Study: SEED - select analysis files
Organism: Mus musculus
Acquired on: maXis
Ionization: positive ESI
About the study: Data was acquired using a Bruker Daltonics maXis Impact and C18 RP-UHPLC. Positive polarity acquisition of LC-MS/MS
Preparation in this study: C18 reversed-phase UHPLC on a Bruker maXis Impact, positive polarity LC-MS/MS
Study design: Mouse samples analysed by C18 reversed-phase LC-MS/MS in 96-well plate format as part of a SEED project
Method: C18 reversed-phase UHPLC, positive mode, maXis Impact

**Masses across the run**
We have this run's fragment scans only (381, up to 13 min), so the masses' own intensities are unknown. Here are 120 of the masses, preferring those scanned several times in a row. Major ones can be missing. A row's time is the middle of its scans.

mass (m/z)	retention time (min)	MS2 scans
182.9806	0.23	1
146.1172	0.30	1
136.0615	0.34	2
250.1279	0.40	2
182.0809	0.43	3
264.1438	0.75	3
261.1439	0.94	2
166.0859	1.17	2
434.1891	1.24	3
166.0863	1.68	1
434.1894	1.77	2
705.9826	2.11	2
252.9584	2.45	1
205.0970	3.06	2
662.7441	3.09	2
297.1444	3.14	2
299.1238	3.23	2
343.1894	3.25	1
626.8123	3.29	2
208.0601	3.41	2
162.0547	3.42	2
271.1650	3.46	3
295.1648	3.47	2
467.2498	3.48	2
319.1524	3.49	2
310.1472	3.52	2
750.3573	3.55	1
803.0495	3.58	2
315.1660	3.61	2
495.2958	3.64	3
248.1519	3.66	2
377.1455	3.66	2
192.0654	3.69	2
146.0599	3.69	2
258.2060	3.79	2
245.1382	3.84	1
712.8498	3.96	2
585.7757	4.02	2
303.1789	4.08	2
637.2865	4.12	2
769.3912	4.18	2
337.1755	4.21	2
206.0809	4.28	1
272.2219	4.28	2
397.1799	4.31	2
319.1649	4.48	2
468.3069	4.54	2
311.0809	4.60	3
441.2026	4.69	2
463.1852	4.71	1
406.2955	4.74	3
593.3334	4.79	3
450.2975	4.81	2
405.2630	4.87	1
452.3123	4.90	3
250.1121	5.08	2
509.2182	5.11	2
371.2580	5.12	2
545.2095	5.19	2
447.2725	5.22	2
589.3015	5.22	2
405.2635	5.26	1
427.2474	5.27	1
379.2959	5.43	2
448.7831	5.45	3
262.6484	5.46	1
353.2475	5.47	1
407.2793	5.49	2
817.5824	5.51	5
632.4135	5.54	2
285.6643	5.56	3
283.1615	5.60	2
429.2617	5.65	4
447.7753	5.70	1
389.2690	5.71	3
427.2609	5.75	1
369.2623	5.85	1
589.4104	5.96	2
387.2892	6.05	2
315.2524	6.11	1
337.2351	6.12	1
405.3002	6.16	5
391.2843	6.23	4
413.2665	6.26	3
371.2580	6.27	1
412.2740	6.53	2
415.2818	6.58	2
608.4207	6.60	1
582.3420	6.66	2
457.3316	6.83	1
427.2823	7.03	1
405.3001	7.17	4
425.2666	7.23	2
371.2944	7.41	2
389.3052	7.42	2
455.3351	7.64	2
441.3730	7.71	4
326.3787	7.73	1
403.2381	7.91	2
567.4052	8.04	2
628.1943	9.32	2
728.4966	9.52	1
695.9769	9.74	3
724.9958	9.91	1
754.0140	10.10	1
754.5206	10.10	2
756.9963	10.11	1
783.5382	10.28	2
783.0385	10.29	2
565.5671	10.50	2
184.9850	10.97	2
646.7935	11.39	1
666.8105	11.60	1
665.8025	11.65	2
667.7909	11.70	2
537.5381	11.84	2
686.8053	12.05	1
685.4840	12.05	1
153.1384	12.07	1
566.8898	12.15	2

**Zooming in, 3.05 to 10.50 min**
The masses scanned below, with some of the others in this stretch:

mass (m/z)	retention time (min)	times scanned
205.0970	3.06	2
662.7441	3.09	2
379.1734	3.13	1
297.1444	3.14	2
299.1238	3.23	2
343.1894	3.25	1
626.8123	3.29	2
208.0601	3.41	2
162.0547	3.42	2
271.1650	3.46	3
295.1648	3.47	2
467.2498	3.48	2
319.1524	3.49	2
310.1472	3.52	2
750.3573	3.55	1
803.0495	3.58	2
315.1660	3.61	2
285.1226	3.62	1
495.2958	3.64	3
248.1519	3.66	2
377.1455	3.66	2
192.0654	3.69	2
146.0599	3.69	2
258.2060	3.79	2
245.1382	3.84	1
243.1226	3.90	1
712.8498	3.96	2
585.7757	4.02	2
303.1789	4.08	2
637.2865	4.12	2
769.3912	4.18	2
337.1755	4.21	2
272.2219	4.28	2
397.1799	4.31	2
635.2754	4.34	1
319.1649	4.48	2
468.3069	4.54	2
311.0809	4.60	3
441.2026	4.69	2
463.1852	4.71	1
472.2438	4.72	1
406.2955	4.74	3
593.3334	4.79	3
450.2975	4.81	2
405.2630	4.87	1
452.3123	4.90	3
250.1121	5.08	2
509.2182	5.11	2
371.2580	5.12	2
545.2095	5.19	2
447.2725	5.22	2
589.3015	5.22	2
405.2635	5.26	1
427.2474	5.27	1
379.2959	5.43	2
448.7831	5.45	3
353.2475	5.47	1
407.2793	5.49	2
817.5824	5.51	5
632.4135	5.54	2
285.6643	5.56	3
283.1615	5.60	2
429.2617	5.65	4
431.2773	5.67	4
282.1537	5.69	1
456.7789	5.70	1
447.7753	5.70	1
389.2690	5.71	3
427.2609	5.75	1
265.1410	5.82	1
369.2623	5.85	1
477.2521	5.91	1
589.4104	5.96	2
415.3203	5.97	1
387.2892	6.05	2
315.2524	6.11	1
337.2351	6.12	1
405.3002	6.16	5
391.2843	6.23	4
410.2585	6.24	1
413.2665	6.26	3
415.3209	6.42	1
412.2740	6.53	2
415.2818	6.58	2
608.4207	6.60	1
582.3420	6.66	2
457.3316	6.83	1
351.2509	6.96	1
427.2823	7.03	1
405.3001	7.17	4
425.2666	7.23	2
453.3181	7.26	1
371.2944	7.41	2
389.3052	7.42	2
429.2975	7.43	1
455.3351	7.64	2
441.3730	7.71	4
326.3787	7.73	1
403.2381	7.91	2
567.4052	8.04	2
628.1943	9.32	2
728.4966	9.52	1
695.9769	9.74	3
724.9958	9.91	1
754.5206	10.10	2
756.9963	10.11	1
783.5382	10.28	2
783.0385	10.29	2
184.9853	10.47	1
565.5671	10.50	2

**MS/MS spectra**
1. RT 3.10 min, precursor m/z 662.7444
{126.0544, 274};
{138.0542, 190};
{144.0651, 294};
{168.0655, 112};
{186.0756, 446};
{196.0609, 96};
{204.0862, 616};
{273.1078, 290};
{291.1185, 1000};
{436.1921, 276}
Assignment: Small ions: 168.0655 C8H10NO3+, 144.0651 C6H10NO3+.

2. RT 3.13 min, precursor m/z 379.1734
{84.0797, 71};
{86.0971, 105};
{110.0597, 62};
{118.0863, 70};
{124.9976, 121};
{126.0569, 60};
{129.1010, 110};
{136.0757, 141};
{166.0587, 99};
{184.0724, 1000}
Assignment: Small ions: 136.0757 C8H10NO+, 118.0863 C5H12NO2+, 110.0597 C6H8NO+.

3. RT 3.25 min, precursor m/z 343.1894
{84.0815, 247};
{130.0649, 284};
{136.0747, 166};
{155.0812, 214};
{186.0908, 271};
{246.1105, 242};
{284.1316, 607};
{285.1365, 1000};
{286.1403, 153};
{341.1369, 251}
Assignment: Small ions: 155.0812 C7H11N2O2+, 130.0649 C9H8N+.

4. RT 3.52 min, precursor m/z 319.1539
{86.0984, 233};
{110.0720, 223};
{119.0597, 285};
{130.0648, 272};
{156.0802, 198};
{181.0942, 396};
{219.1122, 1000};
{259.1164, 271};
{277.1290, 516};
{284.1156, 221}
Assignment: Neutral losses: H2O + NH3 to 284.1156. Small ions: 156.0802 C11H10N+, 130.0648 C9H8N+, 119.0597 C7H7N2+.

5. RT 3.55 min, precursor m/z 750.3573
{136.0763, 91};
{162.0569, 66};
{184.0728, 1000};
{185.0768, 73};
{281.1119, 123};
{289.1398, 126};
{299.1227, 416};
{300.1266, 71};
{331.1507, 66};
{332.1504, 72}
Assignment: Ranked ion formulas (unconfirmed): C33H57N3O14P+ 0.10.

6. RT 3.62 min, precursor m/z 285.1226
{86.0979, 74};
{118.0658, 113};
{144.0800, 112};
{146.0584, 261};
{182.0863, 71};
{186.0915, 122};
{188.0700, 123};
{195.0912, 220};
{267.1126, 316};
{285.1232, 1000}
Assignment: Neutral losses: H2O to 267.1126. C16H17N2O3+; most likely C16H16N2O3 as [M+H]+. No structure assigned. (p = 0.80)

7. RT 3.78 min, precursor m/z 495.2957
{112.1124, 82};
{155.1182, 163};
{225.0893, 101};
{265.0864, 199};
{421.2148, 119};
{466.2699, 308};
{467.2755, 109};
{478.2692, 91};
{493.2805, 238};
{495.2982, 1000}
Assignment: Neutral losses: NH3 to 478.2692. Best ion formula, uncertain: C28H39N4O4+. This scan alone may not settle the call. (p = 0.74)

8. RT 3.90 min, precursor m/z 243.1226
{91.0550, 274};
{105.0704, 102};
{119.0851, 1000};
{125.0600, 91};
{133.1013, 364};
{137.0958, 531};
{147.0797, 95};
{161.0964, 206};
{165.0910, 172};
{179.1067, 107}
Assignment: Neutral losses: CH2O2 + H2O to 179.1067. Fragment formulas: 165.0910 C10H13O2+, 161.0964 C11H13O+, 137.0958 C9H13O+, 133.1013 C10H13+, 119.0851 C9H11+, 91.0550 C7H7+. C12H19O5+; most likely C12H18O5 as [M+H]+. No structure assigned. (p = 0.84)

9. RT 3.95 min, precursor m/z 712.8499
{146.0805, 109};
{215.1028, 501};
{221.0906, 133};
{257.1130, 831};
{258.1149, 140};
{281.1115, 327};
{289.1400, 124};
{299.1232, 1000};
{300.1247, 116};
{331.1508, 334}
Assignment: Small ions: 146.0805 C6H12NO3+.

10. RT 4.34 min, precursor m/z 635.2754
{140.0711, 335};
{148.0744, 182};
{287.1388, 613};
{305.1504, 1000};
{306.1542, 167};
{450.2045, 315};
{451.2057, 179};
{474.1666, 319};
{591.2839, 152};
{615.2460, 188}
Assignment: Neutral losses: CO2 to 591.2839. Small ions: 140.0711 C7H10NO2+.

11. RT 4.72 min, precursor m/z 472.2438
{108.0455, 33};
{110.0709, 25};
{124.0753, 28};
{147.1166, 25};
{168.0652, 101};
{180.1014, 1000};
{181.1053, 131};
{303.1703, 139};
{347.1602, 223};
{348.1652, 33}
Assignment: Small ions: 168.0652 C8H10NO3+. Ranked ion formulas (unconfirmed): C25H34N3O6+ 0.33.

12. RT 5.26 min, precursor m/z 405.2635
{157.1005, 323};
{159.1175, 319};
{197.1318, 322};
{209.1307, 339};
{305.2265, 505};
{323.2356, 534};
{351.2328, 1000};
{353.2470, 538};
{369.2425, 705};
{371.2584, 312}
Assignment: Neutral losses: 2 H2O to 369.2425, 3 H2O to 351.2328. Assigned ions: 369.2425 C24H33O3+, 351.2328 C24H31O2+, 323.2356 C23H31O+. C24H37O5+; most likely C24H36O5 as [M+H]+. No structure assigned. (p = 0.79). Class: Steroids and steroid derivatives.
Candidates for C24H36O5 [M+H]+, with the chance of each:
  0.12 7beta-hydroxy-3,12-dioxo-5beta-cholan-24-oate, CC(CCC(=O)O)C1CCC2C3C(O)CC4CC(=O)CCC4(C)C3CC(=O)C12C
  0.04 3alpha,12alpha-Dihydroxy-6-oxo-5beta-chol-7-en-24-oic Acid, CC(CCC(=O)O)C1CCC2C3=CC(=O)C4CC(O)CCC4(C)C3CC(O)C21C
  0.84 not listed

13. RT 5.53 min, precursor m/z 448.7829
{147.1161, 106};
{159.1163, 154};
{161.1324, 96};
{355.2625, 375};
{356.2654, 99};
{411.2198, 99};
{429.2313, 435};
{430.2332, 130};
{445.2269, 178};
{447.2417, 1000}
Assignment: Small ions: 161.1324 C12H17+, 159.1163 C12H15+, 147.1161 C11H15+.

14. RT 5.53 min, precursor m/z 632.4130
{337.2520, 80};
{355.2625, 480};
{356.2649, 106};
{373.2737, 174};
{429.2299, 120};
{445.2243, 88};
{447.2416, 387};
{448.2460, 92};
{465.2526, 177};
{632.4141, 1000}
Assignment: Unassigned.

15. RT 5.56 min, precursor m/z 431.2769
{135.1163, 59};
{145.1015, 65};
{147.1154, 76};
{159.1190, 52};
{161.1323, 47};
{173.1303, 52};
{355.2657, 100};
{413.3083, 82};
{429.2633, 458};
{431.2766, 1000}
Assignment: Ion formula C24H40NaO5+; adduct and structure open.

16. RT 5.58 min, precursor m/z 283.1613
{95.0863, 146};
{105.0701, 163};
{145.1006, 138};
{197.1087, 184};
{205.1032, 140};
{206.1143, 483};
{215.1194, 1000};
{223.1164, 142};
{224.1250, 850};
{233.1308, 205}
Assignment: No confident match or formula.

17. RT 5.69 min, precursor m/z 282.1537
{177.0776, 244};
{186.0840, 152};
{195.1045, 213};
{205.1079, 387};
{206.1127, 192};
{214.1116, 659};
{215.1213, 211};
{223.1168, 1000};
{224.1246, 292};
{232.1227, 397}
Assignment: No annotation.

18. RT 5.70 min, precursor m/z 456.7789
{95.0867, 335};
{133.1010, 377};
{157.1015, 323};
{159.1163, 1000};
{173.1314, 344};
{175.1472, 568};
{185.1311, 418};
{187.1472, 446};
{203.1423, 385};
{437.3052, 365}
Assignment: Small ions: 159.1163 C12H15+, 157.1015 C12H13+, 133.1010 C10H13+.

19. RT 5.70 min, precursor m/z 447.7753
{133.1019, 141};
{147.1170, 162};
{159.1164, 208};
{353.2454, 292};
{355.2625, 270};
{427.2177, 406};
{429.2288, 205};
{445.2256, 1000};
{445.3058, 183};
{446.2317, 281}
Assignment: Small ions: 159.1164 C12H15+, 147.1170 C11H15+.

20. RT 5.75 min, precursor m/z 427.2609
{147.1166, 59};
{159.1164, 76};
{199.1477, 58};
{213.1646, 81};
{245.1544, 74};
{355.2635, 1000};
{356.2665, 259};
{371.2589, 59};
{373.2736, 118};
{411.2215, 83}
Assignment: Small ions: 159.1164 C12H15+, 147.1166 C11H15+.

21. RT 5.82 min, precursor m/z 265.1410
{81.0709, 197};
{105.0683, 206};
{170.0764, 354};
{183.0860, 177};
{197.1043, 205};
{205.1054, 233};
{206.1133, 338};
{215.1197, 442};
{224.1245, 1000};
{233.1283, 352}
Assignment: Not annotated.

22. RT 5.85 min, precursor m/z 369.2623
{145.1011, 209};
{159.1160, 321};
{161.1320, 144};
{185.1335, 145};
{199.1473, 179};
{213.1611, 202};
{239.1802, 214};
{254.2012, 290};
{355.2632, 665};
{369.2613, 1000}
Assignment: Small ions: 161.1320 C12H17+, 159.1160 C12H15+, 145.1011 C11H13+.

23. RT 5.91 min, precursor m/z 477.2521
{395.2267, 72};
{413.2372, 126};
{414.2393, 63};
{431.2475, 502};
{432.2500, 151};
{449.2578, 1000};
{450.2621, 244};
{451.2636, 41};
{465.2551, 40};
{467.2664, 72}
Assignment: Neutral losses: CO to 449.2578, CH2O2 to 431.2475, CH2O2 + H2O to 413.2372.

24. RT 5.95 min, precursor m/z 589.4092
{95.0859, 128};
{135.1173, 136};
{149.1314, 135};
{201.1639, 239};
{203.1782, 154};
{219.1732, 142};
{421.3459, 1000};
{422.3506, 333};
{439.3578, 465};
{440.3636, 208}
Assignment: Fragments: 439.3578 C30H47O2+, 421.3459 C30H45O+, 203.1782 C15H23+, 201.1639 C15H21+. C35H57O7+; most likely C35H56O7 as [M+H]+. No structure assigned. (p = 0.77)

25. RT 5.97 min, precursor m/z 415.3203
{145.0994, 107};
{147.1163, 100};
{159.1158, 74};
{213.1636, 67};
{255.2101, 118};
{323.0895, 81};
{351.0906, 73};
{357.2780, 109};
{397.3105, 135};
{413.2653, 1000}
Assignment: Neutral losses: H2O to 397.3105. Best ion formula, uncertain: C27H43O3+. This spectrum alone may not be enough to confirm it. Much of the strong signal is not assigned to this ion.

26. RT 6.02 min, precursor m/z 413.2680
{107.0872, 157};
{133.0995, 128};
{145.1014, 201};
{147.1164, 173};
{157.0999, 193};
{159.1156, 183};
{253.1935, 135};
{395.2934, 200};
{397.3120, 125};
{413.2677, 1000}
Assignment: Best ion formula, uncertain: C24H38NaO4+. Another ion of the same compound would help confirm this.

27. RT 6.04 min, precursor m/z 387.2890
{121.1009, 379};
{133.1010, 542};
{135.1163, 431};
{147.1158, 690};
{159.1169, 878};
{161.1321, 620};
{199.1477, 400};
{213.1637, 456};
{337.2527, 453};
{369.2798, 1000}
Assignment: Likely COC(=O)CCC(C)C1CCC2C3C(O)C(O)C4CC(O)CCC4(C)C3CCC12C or a close isomer (C25H42O5, [M+H-2H2O]+). (p = 0.83).
Candidates, with the chance of each:
  0.23 COC(=O)CCC(C)C1CCC2C3C(O)C(O)C4CC(O)CCC4(C)C3CCC12C as [M+H-2H2O]+
  0.08 COC(=O)CCC(C)C1CCC2C3C(O)CC4(O)CC(O)CCC4(C)C3CCC12C as [M+H-2H2O]+
  0.04 COC(=O)CCC(C)C1CCC2C3CC(=O)C4CC(O)CCC4(C)C3CCC12C as [M+H-H2O]+
  0.65 not listed

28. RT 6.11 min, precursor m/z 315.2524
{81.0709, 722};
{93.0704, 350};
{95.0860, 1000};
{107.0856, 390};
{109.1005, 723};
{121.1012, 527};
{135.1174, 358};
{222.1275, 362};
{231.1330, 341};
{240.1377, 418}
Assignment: Fragment formulas: 109.1005 C8H13+, 95.0860 C7H11+. C18H35O4+; most likely C18H34O4 as [M+H]+. No structure assigned. (p = 0.86).
Candidates for C18H34O4 [M+H]+, with the chance of each:
  0.11 18-hydroxy-(9,10)-epoxy-octadecanoate, O=C(O)CCCCCCCC1OC1CCCCCCCCO
  0.89 not listed

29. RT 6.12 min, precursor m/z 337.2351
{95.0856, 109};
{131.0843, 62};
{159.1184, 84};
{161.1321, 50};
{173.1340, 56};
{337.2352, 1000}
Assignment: Appears at about the same time as scan 28, and the two masses fit one molecule, C18H34O4, as [M+H]+ there and [M+Na]+ here. So this ion is probably C18H34NaO4+.

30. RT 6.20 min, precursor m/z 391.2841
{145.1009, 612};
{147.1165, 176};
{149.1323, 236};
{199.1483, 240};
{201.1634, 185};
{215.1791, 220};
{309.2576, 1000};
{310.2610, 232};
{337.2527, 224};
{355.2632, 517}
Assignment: Assigned ions: 309.2576 C23H33+, 145.1009 C11H13+. Level 2: 12-Ketolithocholic acid | C24H38O4 | [M+H]+ | CC(CCC(=O)O)C1CCC2C3CCC4CC(O)CCC4(C)C3CC(=O)C12C

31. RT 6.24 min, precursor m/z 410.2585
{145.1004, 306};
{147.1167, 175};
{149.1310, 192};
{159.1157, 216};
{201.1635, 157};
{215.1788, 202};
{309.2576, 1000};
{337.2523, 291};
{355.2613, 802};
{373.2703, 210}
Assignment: Small ions: 147.1167 C11H15+, 145.1004 C11H13+. Ranked ion formulas (unconfirmed): C25H33FN3O+ 0.60. If right, neutral C25H32FN3O, [M+H]+.

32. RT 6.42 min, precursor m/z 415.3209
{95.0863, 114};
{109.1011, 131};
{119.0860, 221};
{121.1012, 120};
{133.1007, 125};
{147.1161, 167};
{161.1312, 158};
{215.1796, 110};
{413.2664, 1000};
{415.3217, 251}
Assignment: Fragment formulas: 147.1161 C11H15+, 119.0860 C9H11+. Ion formula C27H43O3+; adduct and structure open.

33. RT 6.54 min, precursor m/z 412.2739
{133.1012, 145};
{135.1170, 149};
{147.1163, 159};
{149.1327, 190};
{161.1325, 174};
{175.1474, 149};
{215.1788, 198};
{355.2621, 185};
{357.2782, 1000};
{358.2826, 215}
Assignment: Small ions: 161.1325 C12H17+, 149.1327 C11H17+, 147.1163 C11H15+, 135.1170 C10H15+, 133.1012 C10H13+.

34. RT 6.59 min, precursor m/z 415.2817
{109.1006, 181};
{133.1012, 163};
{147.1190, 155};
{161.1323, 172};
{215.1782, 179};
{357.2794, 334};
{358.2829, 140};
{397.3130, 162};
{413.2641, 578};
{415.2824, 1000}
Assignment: Fragment formulas: 357.2794 C24H37O2+, 109.1006 C8H13+. Ion formula C24H40NaO4+; adduct and structure open. (p = 1.00)

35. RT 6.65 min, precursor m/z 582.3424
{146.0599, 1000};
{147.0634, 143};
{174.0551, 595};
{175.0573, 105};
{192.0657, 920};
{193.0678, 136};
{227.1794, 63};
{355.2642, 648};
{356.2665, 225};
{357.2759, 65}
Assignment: C34H48NO7+; most likely C34H47NO7 as [M+H]+. No structure assigned. This scan alone may not settle the call. (p = 0.87).
Candidates for C34H47NO7 [M+H]+, with the chance of each:
  0.18 CC(CCC(=O)O)C1CCC2C3C(O)CC4CC(OC(=O)CC5C(=O)Nc6ccccc65)CCC4(C)C3CC(O)C12C (in silico)
  0.82 not listed

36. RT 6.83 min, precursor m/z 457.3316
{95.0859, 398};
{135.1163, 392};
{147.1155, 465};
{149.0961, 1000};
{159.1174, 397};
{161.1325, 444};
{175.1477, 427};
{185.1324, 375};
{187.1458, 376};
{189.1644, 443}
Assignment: C29H45O4+; most likely C29H44O4 as [M+H]+. No structure assigned. (p = 0.72).
Candidates for C29H44O4 [M+H]+, with the chance of each:
  0.14 30-Norhederagenin, C=C1CCC2(C(=O)O)CCC3(C)C(=CCC4C5(C)CCC(O)C(C)(CO)C5CCC43C)C2C1
  0.86 not listed

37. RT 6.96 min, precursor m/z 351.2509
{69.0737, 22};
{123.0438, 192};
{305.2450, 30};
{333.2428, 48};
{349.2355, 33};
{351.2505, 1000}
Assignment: Neutral losses: CH2O2 to 305.2450. Best ion formula, uncertain: C19H36NaO4+. (p = 0.64).
Candidates for C19H36O4 [M+Na]+, with the chance of each:
  0.33 bis(2-ethylhexyl) propanedioate, CCCCC(CC)COC(=O)CC(=O)OCC(CC)CCCC
  0.03 diethyl 2,2-dihexylpropanedioate, CCCCCCC(CCCCCC)(C(=O)OCC)C(=O)OCC
  0.64 not listed

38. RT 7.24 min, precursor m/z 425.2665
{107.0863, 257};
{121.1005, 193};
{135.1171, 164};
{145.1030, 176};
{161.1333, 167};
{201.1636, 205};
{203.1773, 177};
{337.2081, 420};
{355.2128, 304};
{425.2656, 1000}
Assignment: Assigned product ions: 201.1636 C15H21+, 121.1005 C9H13+, 107.0863 C8H11+. Best ion formula, uncertain: C25H38NaO4+.

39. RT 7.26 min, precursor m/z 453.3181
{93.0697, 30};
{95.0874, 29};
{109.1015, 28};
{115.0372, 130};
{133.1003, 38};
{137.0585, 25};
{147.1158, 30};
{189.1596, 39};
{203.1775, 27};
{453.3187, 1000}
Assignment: Best ion formula, uncertain: C24H46NaO6+. (p = 0.76)

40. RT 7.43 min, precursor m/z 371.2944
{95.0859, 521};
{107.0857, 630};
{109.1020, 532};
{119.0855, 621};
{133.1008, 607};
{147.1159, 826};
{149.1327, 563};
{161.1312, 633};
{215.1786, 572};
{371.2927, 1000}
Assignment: Likely Methyl Deoxycholate, COC(=O)CCC(C)C1CCC2C3CCC4CC(O)CCC4(C)C3CC(O)C12C or a close isomer (C25H42O4, [M+H-2H2O]+). (p = 0.83).
Candidates, with the chance of each:
  0.38 Methyl Deoxycholate, COC(=O)CCC(C)C1CCC2C3CCC4CC(O)CCC4(C)C3CC(O)C12C as [M+H-2H2O]+
  0.06 COC(=O)CCC(C)C1CCC2C3C(O)CC4CC(O)CCC4(C)C3CCC12C as [M+H-2H2O]+
  0.05 COC(=O)CCC(C)C1CCC2C3CCC4C=CCCC4(C)C3CC(O)C12C as [M+H-H2O]+
  0.05 COC(=O)CCC(C)C1CCC2C3CCC4CC(O)CCC4(C)C3C(O)CC12C as [M+H-2H2O]+
  0.03 CC(CCC(=O)O)C1(C)CCC2C3C(O)CC4CC(O)CCC4(C)C3CCC21C as [M+H-2H2O]+
  0.43 not listed

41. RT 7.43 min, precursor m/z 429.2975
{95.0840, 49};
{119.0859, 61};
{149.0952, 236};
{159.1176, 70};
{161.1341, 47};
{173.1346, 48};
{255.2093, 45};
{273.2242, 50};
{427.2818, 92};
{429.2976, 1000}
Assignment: Best ion formula, uncertain: C25H42NaO4+. (p = 0.66)

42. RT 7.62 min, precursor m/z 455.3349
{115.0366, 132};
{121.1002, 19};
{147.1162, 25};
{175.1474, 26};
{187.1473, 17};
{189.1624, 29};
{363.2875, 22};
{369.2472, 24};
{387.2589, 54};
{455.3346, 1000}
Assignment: Small ions: 147.1162 C11H15+.

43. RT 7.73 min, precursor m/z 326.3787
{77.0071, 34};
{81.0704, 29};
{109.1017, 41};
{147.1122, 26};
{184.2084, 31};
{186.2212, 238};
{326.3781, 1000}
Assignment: [M]+ of C22H48N; a weak lead is Didecyl-dimethylammonium, CCCCCCCCCC[N+](C)(C)CCCCCCCCCC or something close to it. (p = 0.58) Class: Organonitrogen compounds.

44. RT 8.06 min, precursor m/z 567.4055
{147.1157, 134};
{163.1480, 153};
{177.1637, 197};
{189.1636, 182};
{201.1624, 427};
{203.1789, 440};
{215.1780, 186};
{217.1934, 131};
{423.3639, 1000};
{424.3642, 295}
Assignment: Best ion formula, uncertain: C36H55O5+.

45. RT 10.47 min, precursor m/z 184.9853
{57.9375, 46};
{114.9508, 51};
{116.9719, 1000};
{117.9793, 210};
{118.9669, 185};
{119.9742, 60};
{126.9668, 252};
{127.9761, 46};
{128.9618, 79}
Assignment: Reads as inorganic or metal-containing ion. (p = 0.80)

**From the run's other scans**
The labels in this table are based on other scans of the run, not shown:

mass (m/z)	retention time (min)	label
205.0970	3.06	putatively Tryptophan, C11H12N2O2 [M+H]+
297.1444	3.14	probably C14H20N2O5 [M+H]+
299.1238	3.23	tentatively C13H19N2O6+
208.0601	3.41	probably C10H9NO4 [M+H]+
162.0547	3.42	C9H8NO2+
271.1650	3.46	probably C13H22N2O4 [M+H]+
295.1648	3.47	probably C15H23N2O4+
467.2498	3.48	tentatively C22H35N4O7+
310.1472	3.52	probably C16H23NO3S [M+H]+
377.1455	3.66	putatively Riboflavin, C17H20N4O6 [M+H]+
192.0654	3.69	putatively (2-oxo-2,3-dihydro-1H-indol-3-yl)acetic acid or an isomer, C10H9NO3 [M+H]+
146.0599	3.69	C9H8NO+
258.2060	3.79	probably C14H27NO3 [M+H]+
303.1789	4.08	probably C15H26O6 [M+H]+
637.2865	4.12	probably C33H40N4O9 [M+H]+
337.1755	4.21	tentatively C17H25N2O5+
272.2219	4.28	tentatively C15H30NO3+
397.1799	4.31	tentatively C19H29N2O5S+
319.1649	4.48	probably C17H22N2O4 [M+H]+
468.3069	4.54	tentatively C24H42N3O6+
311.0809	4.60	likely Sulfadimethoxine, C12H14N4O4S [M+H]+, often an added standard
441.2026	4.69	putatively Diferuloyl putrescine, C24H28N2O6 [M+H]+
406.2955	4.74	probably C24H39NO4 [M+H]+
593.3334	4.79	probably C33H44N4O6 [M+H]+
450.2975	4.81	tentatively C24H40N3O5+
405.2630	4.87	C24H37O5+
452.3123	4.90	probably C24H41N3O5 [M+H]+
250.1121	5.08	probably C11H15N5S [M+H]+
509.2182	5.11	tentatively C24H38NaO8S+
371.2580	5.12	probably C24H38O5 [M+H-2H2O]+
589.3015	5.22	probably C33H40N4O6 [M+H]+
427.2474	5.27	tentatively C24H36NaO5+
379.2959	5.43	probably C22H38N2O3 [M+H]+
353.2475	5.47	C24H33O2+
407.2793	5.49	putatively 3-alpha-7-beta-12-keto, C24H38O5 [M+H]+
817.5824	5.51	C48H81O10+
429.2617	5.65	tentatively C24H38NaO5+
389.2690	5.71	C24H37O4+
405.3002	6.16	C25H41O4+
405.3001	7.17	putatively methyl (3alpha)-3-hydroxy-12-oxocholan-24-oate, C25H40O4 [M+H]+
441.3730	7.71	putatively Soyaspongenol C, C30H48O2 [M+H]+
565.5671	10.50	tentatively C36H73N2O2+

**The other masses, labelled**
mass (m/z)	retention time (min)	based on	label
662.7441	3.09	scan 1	unlabelled
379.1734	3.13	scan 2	unlabelled
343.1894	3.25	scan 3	unlabelled
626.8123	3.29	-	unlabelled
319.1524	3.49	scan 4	unlabelled
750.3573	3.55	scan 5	unlabelled
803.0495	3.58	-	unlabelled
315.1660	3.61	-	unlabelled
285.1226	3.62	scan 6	probably C16H16N2O3 [M+H]+
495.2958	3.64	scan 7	tentatively C28H39N4O4+
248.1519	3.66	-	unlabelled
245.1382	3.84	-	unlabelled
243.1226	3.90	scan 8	probably C12H18O5 [M+H]+
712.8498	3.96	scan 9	unlabelled
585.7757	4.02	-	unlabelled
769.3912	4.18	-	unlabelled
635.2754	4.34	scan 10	unlabelled
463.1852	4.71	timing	probably [M+Na]+ of the molecule that gives 441.2026 (putatively Diferuloyl putrescine)
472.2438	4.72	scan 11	unlabelled
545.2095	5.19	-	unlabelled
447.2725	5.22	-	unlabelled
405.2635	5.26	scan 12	probably C24H36O5 [M+H]+
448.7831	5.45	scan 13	unlabelled
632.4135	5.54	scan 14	unlabelled
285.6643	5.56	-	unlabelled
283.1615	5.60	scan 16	unlabelled
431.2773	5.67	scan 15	probably C24H40NaO5+
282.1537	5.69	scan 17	unlabelled
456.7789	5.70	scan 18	unlabelled
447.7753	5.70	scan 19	unlabelled
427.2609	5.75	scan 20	unlabelled
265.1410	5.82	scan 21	unlabelled
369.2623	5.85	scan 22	unlabelled
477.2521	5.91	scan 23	unlabelled
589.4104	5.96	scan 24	probably C35H56O7 [M+H]+
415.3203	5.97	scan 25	tentatively C27H43O3+ (the spectrum may be mixed)
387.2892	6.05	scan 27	likely COC(=O)CCC(C)C1CCC2C3C(O)C(O)C4CC(O)CCC4(C)C3CCC12C or an isomer, C25H42O5 [M+H-2H2O]+
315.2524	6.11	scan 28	probably C18H34O4 [M+H]+
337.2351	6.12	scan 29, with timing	probably [M+Na]+ of the molecule that gives 315.2524 (C18H34O4)
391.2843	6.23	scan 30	putatively 12-Ketolithocholic acid, C24H38O4 [M+H]+
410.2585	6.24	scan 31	unlabelled
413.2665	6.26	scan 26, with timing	probably [M+Na]+ of the molecule that gives 391.2843 (putatively 12-Ketolithocholic acid)
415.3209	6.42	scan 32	probably C27H43O3+
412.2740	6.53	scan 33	unlabelled
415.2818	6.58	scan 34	C24H40NaO4+
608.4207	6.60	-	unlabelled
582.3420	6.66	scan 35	probably C34H47NO7 [M+H]+
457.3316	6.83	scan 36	probably C29H44O4 [M+H]+
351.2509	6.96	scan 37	tentatively C19H36NaO4+
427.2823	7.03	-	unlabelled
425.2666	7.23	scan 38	tentatively C25H38NaO4+
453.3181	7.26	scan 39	tentatively C24H46NaO6+
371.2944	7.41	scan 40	likely Methyl Deoxycholate or an isomer, C25H42O4 [M+H-2H2O]+
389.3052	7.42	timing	probably [M+H-H2O]+ of the molecule that gives 371.2944 (likely Methyl Deoxycholate or an isomer)
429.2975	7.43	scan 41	tentatively C25H42NaO4+
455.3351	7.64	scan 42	unlabelled
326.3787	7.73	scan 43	tentatively Didecyl-dimethylammonium or an isomer, C22H48N [M]+, usually a lab contaminant
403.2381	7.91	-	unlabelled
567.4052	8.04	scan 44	tentatively C36H55O5+
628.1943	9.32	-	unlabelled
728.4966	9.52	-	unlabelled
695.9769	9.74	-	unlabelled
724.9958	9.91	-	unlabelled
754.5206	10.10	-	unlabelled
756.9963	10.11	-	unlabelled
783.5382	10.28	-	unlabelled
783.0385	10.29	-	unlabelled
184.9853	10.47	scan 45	probably an inorganic or metal-containing ion

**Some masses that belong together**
- At 4.69 min, 2 masses probably come from one molecule, putatively Diferuloyl putrescine (C24H28N2O6): 441.2026 [M+H]+ and 463.1852 [M+Na]+.
- At 6.11 min, 2 masses probably come from one molecule, C18H34O4: 315.2524 [M+H]+ and 337.2351 [M+Na]+.
- At 6.23 min, 2 masses probably come from one molecule, putatively 12-Ketolithocholic acid (C24H38O4): 391.2843 [M+H]+ and 413.2665 [M+Na]+.
- At 7.41 min, 2 masses probably come from one molecule, likely Methyl Deoxycholate or an isomer (C25H42O4): 371.2944 [M+H-2H2O]+ and 389.3052 [M+H-H2O]+.